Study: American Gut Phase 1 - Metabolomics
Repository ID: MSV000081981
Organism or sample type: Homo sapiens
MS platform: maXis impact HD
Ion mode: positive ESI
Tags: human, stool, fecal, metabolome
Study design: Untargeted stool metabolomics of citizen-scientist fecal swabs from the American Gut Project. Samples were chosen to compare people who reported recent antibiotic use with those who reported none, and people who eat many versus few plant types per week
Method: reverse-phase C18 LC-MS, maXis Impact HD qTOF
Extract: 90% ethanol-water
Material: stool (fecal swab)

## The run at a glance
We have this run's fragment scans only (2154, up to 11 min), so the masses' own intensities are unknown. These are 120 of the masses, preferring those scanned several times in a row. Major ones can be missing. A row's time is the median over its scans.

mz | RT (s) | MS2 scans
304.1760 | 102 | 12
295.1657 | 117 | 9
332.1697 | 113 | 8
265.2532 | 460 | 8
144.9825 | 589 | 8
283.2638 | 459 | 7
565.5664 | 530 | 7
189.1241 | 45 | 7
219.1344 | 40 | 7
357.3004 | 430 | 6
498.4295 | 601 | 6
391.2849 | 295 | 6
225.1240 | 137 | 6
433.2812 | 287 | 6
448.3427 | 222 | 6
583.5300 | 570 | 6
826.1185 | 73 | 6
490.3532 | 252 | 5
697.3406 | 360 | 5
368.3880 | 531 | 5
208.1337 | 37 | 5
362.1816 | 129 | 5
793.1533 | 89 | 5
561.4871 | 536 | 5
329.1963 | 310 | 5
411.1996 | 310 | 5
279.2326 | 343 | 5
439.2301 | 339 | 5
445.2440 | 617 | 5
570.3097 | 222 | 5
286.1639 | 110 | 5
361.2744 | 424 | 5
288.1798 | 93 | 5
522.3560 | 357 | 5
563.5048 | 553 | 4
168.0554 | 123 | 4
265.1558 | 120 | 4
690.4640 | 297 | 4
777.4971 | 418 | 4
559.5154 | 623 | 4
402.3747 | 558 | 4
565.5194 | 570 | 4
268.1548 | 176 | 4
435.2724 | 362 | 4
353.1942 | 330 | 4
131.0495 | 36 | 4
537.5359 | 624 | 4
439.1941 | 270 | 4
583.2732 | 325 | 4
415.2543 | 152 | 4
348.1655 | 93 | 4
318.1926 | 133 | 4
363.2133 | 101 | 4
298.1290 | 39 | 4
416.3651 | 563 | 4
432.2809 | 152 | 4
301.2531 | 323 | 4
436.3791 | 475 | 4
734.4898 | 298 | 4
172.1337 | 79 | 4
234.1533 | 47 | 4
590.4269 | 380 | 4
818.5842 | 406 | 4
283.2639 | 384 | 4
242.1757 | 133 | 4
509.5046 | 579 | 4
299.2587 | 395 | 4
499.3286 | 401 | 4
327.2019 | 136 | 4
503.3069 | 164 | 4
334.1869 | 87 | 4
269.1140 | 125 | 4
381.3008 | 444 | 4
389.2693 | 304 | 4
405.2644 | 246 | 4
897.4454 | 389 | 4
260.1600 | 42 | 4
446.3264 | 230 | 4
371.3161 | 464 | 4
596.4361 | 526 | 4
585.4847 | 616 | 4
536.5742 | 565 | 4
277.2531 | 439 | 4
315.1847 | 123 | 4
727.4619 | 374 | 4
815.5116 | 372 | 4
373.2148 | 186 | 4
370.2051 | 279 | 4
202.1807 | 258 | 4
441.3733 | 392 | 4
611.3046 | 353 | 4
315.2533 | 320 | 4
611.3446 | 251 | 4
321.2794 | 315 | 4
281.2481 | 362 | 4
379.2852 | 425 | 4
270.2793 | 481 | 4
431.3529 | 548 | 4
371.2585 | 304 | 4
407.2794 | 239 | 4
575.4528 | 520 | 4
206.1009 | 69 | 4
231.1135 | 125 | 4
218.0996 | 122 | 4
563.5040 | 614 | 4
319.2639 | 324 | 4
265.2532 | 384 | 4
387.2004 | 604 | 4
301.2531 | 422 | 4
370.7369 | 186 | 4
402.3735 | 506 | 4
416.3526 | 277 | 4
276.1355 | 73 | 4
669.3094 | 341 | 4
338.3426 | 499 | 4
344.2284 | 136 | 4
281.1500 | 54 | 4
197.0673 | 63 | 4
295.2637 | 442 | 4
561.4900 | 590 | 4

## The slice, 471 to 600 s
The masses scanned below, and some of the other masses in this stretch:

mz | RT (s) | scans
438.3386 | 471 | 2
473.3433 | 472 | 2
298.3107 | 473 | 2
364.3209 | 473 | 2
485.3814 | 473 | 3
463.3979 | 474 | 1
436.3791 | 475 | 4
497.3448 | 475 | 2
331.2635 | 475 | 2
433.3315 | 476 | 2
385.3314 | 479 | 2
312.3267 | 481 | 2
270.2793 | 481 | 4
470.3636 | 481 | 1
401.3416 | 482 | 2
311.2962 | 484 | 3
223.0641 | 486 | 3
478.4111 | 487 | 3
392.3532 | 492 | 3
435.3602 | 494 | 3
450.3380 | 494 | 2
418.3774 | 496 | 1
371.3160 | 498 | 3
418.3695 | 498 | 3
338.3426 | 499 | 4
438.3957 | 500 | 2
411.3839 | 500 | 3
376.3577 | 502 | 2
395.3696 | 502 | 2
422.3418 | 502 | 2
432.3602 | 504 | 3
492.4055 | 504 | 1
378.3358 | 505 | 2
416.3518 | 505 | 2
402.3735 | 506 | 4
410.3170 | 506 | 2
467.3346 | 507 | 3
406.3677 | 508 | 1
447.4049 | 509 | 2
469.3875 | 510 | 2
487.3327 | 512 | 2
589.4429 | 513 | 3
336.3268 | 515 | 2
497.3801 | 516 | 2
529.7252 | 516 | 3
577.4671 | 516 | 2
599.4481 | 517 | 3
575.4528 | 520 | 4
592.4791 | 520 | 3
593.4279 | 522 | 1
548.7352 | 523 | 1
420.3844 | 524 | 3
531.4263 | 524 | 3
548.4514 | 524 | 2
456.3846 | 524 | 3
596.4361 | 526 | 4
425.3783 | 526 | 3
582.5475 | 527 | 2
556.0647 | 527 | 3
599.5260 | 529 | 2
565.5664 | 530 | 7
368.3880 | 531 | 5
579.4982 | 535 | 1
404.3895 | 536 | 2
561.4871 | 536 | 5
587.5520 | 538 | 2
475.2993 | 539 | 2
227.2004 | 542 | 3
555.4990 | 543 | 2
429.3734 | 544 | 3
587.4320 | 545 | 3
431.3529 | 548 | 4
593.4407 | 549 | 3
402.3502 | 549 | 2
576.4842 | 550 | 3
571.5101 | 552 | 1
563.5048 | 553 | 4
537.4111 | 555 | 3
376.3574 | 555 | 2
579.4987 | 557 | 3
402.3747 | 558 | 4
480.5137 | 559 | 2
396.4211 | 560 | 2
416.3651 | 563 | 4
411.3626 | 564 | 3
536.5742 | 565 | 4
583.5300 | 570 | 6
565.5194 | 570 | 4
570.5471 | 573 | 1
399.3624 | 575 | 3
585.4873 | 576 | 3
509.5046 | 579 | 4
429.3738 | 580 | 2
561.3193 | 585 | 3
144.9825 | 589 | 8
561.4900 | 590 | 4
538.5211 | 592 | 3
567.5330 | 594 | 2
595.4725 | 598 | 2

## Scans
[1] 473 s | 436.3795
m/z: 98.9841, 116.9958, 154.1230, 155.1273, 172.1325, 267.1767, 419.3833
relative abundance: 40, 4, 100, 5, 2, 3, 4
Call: Ion C27H50NO3+, likely [M+H]+ of C27H49NO3; structure open. A better scan would help confirm this. (p = 0.71).
Fragment ions:
154.1230 C9H16NO+

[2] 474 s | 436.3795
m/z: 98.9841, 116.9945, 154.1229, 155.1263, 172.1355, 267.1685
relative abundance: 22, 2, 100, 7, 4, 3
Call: Ion C27H50NO3+, likely [M+H]+ of C27H49NO3; structure open. (p = 0.98).
Fragment ions:
154.1229 C9H16NO+

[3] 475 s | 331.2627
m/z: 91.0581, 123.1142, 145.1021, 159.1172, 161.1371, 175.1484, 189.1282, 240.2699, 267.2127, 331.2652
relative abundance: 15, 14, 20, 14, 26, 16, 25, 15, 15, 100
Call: Best ion formula, uncertain: C22H35O2+.

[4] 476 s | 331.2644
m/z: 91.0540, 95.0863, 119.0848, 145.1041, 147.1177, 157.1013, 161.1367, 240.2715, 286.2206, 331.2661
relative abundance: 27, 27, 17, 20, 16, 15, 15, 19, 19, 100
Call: Small ions: 157.1013 C12H13+, 95.0863 C7H11+, 91.0540 C7H7+.

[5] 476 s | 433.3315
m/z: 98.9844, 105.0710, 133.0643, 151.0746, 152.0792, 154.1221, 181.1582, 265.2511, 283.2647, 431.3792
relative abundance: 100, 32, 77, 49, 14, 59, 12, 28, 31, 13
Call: Best ion formula, uncertain: C27H45O4+.

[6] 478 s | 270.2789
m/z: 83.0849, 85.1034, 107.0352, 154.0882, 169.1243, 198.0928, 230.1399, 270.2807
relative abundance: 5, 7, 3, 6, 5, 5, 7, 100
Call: Best ion formula, uncertain: C17H36NO+. A better scan would help confirm this.

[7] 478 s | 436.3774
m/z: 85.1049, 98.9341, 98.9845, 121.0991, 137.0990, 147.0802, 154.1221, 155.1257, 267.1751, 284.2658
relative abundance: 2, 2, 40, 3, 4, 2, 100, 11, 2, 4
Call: Best ion formula, uncertain: C27H50NO3+. A better scan would help confirm this. (p = 0.74).
Fragment ions:
154.1221 C9H16NO+

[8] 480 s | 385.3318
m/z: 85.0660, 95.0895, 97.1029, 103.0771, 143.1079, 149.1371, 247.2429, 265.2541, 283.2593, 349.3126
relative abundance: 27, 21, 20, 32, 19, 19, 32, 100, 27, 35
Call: Best ion formula, uncertain: C23H45O4+.

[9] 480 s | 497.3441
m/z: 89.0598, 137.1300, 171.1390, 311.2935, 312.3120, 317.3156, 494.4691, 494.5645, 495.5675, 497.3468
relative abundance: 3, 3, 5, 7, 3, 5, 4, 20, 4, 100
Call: Best ion formula, uncertain: C26H50NaO7+. This ion alone may not settle the call.

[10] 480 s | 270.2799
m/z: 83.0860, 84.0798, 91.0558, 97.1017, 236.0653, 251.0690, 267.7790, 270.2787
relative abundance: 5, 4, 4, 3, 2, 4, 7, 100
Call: Best ion formula, uncertain: C17H36NO+. A better scan would help confirm this.

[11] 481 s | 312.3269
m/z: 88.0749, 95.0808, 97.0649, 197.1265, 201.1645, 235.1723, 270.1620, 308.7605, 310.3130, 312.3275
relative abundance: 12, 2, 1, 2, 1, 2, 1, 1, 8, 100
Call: The ion is C20H42NO+. A better scan would help confirm this.

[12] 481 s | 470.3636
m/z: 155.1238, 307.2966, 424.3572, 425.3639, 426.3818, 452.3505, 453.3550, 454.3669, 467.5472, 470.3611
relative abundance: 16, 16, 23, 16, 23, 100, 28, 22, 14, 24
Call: Best ion formula, uncertain: C30H48NO3+.

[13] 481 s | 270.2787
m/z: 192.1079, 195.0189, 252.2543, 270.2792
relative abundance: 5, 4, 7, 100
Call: Best ion formula, uncertain: C17H36NO+. A better scan would help confirm this.

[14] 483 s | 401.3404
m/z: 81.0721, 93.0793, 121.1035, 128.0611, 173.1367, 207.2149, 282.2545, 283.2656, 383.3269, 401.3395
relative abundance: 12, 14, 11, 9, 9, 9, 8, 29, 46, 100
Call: No annotation.

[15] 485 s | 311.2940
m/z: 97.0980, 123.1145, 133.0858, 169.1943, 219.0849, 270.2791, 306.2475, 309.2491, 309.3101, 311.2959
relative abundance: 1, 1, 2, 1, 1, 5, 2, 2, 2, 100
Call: The ion is C20H39O2+. A better scan would help confirm this.

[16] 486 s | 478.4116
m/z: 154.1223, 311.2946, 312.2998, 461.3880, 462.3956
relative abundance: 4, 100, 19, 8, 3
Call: The ion is C26H56NO6+. Much of the strong signal is not assigned to this ion.

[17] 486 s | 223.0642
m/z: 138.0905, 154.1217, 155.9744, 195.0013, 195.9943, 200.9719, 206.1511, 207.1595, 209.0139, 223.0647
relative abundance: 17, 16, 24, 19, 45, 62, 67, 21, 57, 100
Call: Reads as siloxane background ion. A better scan would help confirm this. (p = 0.93)

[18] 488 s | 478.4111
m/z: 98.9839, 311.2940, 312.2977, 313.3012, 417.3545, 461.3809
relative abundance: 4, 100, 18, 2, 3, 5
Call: The ion is C26H56NO6+. Much of the strong signal is not assigned to this ion.

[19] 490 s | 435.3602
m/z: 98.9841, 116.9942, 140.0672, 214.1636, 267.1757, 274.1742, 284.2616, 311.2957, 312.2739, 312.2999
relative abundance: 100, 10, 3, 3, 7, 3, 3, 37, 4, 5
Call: Best ion formula, uncertain: C24H52O4P+. (p = 0.61).
Ranked candidates for C24H51O4P [M+H]+:
didodecyl hydrogen phosphate, CCCCCCCCCCCCOP(=O)(O)OCCCCCCCCCCCC: 0.49
something else: 0.51
Fragment ions:
98.9841 H4O4P+

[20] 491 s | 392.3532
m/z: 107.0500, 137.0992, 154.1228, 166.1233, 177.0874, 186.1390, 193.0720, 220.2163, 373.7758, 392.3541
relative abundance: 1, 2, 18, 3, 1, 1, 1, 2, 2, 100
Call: Best ion formula, uncertain: C25H46NO2+. (p = 0.81).
Ranked candidates for C25H45NO2 [M+H]+:
N-(6-cyclopropyl-6-oxohex-1-en-2-yl)hexadecanamide, C=C(CCCC(=O)C1CC1)NC(=O)CCCCCCCCCCCCCCC: 0.14
CCCCCCCCCCCCCCCC(=O)NC12CC(C(=O)C(C)C)(C1)C2: 0.07
CCCCCCCCC(CCCCCC)C(=O)NC12CC(C(=O)C(C)C)(C1)C2: 0.04
something else: 0.75
Fragment ions:
107.0500 C7H7O+
154.1228 C9H16NO+
166.1233 C10H16NO+
392.3541 C25H46NO2+ precursor

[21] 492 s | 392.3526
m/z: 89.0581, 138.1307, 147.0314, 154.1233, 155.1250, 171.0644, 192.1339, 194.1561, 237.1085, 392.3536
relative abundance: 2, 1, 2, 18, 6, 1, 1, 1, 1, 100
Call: The ion is C25H46NO2+. (p = 0.92).
Fragment ions:
154.1233 C9H16NO+
392.3536 C25H46NO2+ precursor

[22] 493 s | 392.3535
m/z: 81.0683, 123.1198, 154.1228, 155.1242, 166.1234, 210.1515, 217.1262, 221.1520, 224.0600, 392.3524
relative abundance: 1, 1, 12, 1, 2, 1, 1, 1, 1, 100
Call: The ion is C25H46NO2+. A better scan would help confirm this. (p = 0.90).
Fragment ions:
154.1228 C9H16NO+
166.1234 C10H16NO+
392.3524 C25H46NO2+ precursor

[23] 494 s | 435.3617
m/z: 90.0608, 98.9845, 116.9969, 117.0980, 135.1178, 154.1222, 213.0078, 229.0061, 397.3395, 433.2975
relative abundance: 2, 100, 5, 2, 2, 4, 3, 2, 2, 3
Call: [M+H]+ of C24H51O4P; best candidate, uncertain: Tris(2-ethylhexyl)phosphate, CCCCC(CC)COP(=O)(OCC(CC)CCCC)OCC(CC)CCCC. (p = 0.65).
Ranked candidates for C24H51O4P [M+H]+:
Tris(2-ethylhexyl)phosphate, CCCCC(CC)COP(=O)(OCC(CC)CCCC)OCC(CC)CCCC: 0.65
dodecyl dihexyl phosphate, CCCCCCCCCCCCOP(=O)(OCCCCCC)OCCCCCC: 0.05
something else: 0.30
Fragment ions:
98.9845 H4O4P+

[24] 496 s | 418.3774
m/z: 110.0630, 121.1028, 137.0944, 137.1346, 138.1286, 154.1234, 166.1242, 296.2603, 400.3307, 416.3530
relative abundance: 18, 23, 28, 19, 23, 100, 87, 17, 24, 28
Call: Small ions: 154.1234 C9H16NO+.

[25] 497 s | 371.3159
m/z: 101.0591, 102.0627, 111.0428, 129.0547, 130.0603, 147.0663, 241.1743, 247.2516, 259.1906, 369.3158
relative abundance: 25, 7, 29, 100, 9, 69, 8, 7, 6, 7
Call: The ion is C22H43O4+. A better scan would help confirm this. (p = 0.97).
Fragment ions:
101.0591 C5H9O2+
129.0547 C6H9O3+
147.0663 C6H11O4+
259.1906 C14H27O4+

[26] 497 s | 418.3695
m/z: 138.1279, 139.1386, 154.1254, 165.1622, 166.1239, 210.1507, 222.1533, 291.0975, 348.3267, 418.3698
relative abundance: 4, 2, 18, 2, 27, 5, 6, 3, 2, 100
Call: The ion is C27H48NO2+. A better scan would help confirm this. (p = 0.91).
Fragment ions:
138.1279 C9H16N+
166.1239 C10H16NO+
348.3267 C23H42NO+
418.3698 C27H48NO2+ precursor

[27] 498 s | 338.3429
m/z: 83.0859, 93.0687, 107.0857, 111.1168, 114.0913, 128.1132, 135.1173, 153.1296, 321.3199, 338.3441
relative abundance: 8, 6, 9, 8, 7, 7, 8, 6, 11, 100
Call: Best ion formula, uncertain: C22H44NO+.

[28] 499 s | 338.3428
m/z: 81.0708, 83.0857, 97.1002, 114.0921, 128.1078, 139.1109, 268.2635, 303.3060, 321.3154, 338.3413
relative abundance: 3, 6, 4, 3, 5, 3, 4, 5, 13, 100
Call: Tentatively the lipid FA 22:1 amide (C22H43NO, [M+H]+). (p = 0.56).
Fragment ions:
81.0708 C6H9+
83.0857 C6H11+
114.0921 C6H12NO+
128.1078 C7H14NO+
268.2635 C17H34NO+
303.3060 C22H39+
321.3154 C22H41O+
338.3413 C22H44NO+ precursor

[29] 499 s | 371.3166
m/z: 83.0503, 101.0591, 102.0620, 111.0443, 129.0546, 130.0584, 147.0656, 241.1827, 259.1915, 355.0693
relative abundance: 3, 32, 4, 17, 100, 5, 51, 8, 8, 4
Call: [M+H]+ of C22H42O4, probably Di(2-ethylhexyl) adipate, CCCCC(CC)COC(=O)CCCCC(=O)OCC(CC)CCCC. (p = 0.84). Class: Fatty Acyls.
Ranked candidates for C22H42O4 [M+H]+:
Di(2-ethylhexyl) adipate, CCCCC(CC)COC(=O)CCCCC(=O)OCC(CC)CCCC: 0.84
something else: 0.16
Fragment ions:
101.0591 C5H9O2+
111.0443 C6H7O2+
129.0546 C6H9O3+
147.0656 C6H11O4+
259.1915 C14H27O4+

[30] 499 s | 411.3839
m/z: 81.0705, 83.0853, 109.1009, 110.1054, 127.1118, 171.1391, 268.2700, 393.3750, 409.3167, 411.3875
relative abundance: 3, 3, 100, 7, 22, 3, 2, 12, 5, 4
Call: The ion is C26H51O3+. (p = 1.00).
Fragment ions:
109.1009 C8H13+
127.1118 C8H15O+
411.3875 C26H51O3+ precursor

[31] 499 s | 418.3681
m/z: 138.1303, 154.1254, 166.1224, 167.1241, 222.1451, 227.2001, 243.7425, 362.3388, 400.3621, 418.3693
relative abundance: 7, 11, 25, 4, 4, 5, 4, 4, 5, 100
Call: The ion is C27H48NO2+.

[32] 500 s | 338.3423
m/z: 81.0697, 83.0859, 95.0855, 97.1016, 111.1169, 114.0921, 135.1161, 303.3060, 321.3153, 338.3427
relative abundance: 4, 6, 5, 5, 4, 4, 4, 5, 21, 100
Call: Tentatively the lipid FA 22:1 amide (C22H43NO, [M+H]+). (p = 0.50).
Fragment ions:
81.0697 C6H9+
83.0859 C6H11+
95.0855 C7H11+
97.1016 C7H13+
111.1169 C8H15+
114.0921 C6H12NO+
135.1161 C10H15+
303.3060 C22H39+
321.3153 C22H41O+
338.3427 C22H44NO+ precursor

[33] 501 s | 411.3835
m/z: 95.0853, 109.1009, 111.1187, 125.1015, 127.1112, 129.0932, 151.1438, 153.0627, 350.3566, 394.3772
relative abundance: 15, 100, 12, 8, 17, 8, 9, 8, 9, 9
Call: The ion is C26H51O3+. (p = 0.93).
Ranked candidates for C26H50O3 [M+H]+:
4-(oxolan-2-yl)butan-2-yl octadecanoate, CCCCCCCCCCCCCCCCCC(=O)OC(C)CCC1CCCO1: 0.06
octyl (Z,12R)-12-hydroxyoctadec-9-enoate, CCCCCCCCOC(=O)CCCCCCCC=CCC(O)CCCCCC: 0.04
something else: 0.90
Fragment ions:
95.0853 C7H11+
109.1009 C8H13+
127.1112 C8H15O+

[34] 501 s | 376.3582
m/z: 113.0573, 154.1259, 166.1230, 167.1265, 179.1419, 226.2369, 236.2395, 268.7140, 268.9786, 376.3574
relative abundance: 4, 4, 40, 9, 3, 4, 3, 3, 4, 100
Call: Ion C25H46NO+, likely [M+H]+ of C25H45NO; structure open. A better scan would help confirm this. (p = 0.71).
Fragment ions:
166.1230 C10H16NO+
376.3574 C25H46NO+ precursor

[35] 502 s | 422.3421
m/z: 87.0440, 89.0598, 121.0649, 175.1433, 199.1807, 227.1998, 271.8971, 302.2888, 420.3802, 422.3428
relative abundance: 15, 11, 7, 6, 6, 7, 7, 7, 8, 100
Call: Small ions: 121.0649 C8H9O+, 89.0598 C4H9O2+, 87.0440 C4H7O2+.

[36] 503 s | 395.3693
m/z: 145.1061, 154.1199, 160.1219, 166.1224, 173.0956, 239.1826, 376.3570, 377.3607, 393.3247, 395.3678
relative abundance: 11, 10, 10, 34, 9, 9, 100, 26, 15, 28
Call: Best ion formula, uncertain: C29H47+. A better scan would help confirm this. Much of the strong signal is not assigned to this ion.

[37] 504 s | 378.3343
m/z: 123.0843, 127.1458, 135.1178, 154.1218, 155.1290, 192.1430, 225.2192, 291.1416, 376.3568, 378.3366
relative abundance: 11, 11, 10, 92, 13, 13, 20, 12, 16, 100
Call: The ion is C22H45NNaO2+. This ion alone may not settle the call.

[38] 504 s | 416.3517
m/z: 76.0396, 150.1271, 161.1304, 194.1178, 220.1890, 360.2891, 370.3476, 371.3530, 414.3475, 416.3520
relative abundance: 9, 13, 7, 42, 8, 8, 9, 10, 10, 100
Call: Best ion formula, uncertain: C27H46NO2+. A better scan would help confirm this.

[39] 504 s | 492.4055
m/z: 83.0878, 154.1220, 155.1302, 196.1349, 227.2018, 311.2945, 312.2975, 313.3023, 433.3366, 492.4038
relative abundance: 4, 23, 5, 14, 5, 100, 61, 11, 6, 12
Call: Best ion formula, uncertain: C30H54NO4+. (p = 0.59).
Fragment ions:
154.1220 C9H16NO+
227.2018 C14H27O2+
311.2945 C20H39O2+
492.4038 C30H54NO4+ precursor

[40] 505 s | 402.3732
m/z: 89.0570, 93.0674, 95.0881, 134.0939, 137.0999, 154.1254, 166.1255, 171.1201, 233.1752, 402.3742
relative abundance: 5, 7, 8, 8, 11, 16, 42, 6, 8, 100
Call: Best ion formula, uncertain: C27H48NO+. A better scan would help confirm this.

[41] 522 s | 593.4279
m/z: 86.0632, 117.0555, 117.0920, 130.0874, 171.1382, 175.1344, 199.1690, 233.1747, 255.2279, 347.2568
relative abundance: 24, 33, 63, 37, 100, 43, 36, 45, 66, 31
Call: Small ions: 171.1382 C10H19O2+.

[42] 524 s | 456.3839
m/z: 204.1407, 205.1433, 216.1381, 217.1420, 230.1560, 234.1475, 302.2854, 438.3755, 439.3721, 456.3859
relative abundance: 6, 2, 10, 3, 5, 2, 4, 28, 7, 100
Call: The ion is C30H50NO2+.

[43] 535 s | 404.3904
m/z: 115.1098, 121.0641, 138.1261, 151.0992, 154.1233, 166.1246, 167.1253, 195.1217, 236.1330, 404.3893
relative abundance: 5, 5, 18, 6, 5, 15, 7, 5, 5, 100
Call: Best ion formula, uncertain: C27H50NO+. A better scan would help confirm this.

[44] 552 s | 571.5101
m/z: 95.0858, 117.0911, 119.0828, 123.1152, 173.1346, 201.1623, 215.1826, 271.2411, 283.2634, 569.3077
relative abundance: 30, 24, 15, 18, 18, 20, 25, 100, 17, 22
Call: Small ions: 117.0911 C6H13O2+, 95.0858 C7H11+.

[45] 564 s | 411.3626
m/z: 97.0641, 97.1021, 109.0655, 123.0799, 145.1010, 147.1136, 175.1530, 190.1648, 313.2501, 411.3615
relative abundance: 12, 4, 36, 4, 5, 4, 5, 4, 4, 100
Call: The ion is C29H47O+. (p = 0.97).
Ranked candidates for C29H46O [M+H]+:
C=C(C)C(C)(C)CCC(C)C1CCC2C3CCC4=CC(=O)CCC4(C)C3CCC12C: 0.07
C=C(CCC(C)C1CCC2C3CCC4=CC(=O)CCC4(C)C3CCC12C)C(C)(C)C: 0.06
CC(C)=C(C)CCC(C)C1CCC2C3C(C)CC4=CC(=O)CCC4(C)C3CCC12C: 0.06
CC=C(CCC(C)C1CCC2C3CCC4=CC(=O)CCC4(C)C3CCC12C)C(C)C: 0.06
C=C(CCC(C)C1CCC2C3CCC4=CC(=O)CCC4(C)C3CCC12C)C(C)CC: 0.04
something else: 0.71
Fragment ions:
97.0641 C6H9O+
97.1021 C7H13+
109.0655 C7H9O+
123.0799 C8H11O+
145.1010 C11H13+
411.3615 C29H47O+ precursor

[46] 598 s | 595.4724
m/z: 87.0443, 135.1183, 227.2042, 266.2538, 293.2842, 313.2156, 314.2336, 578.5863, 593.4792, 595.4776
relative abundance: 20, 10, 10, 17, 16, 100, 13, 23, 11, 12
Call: The ion is C39H63O4+.

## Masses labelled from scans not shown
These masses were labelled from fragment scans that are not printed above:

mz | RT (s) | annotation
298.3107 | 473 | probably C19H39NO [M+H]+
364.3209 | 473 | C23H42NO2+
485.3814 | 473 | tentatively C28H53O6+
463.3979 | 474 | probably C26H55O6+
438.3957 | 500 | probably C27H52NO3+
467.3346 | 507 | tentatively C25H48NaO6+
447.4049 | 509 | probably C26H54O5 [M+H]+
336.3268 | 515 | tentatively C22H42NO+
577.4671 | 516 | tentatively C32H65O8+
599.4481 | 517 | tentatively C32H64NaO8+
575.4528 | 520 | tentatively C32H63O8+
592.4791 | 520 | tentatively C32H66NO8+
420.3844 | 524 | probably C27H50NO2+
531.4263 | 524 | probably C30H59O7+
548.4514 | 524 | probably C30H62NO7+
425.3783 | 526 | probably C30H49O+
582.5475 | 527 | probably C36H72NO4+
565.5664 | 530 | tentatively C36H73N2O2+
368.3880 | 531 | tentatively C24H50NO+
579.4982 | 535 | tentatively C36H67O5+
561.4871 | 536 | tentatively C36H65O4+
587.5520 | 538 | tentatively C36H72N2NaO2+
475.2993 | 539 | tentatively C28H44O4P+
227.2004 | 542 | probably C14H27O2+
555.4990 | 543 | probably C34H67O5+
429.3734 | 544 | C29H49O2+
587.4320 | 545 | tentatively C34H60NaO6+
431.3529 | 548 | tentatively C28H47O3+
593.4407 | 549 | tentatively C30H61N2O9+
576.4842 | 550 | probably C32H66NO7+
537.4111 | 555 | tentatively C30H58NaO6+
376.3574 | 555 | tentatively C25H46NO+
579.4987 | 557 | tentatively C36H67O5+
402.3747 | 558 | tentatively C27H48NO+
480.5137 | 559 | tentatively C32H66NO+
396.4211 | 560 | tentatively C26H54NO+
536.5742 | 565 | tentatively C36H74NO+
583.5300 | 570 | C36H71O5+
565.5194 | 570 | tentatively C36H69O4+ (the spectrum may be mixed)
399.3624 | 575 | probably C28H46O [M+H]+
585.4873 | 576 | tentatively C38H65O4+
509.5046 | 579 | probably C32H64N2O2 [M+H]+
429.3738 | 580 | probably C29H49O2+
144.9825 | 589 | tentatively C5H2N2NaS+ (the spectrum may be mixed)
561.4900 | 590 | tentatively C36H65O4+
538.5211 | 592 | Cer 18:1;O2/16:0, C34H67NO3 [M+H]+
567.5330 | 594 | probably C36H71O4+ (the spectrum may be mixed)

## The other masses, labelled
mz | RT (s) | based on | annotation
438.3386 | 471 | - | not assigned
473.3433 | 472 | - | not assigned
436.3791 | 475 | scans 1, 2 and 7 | probably C27H49NO3 [M+H]+
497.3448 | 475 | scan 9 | tentatively C26H50NaO7+
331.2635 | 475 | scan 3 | tentatively C22H35O2+
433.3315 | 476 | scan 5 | tentatively C27H45O4+
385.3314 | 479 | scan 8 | tentatively C23H45O4+
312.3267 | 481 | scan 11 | probably C20H42NO+
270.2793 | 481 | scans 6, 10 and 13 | tentatively C17H36NO+
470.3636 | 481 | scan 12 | tentatively C30H48NO3+
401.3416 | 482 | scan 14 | not assigned
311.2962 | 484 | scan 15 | probably C20H39O2+
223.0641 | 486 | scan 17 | probably a siloxane background ion
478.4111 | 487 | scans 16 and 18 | probably C26H56NO6+ (the spectrum may be mixed)
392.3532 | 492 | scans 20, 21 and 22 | tentatively C25H46NO2+
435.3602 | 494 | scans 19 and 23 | tentatively Tris(2-ethylhexyl)phosphate, C24H51O4P [M+H]+, usually a lab contaminant
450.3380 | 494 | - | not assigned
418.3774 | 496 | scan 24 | not assigned
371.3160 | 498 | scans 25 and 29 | likely Di(2-ethylhexyl) adipate, C22H42O4 [M+H]+, usually a lab contaminant
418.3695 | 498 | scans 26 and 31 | probably C27H48NO2+
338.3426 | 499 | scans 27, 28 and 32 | tentatively FA 22:1 amide, C22H43NO [M+H]+, usually a lab contaminant
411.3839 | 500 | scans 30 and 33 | C26H51O3+
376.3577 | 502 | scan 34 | probably C25H45NO [M+H]+
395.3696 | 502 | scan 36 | tentatively C29H47+ (the spectrum may be mixed)
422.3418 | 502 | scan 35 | not assigned
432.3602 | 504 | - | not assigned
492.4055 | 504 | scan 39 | tentatively C30H54NO4+
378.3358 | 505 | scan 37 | probably C22H45NNaO2+
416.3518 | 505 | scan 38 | tentatively C27H46NO2+
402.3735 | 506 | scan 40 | tentatively C27H48NO+
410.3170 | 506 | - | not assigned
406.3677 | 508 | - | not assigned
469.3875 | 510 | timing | probably [M+Na]+ of the molecule that gives 447.4049 (C26H54O5)
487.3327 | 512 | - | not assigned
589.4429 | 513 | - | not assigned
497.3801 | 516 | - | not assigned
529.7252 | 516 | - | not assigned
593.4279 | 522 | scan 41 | not assigned
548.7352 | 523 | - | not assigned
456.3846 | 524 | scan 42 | probably C30H50NO2+
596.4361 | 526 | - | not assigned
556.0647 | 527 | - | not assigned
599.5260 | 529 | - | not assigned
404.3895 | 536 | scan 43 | tentatively C27H50NO+
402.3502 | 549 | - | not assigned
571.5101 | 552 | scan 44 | not assigned
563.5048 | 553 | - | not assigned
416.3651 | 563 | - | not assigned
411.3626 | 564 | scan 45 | C29H47O+
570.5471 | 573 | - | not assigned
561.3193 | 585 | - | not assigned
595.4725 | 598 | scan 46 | probably C39H63O4+

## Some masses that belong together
- At 509 s, 2 masses probably come from one molecule, C26H54O5: 447.4049 [M+H]+ and 469.3875 [M+Na]+.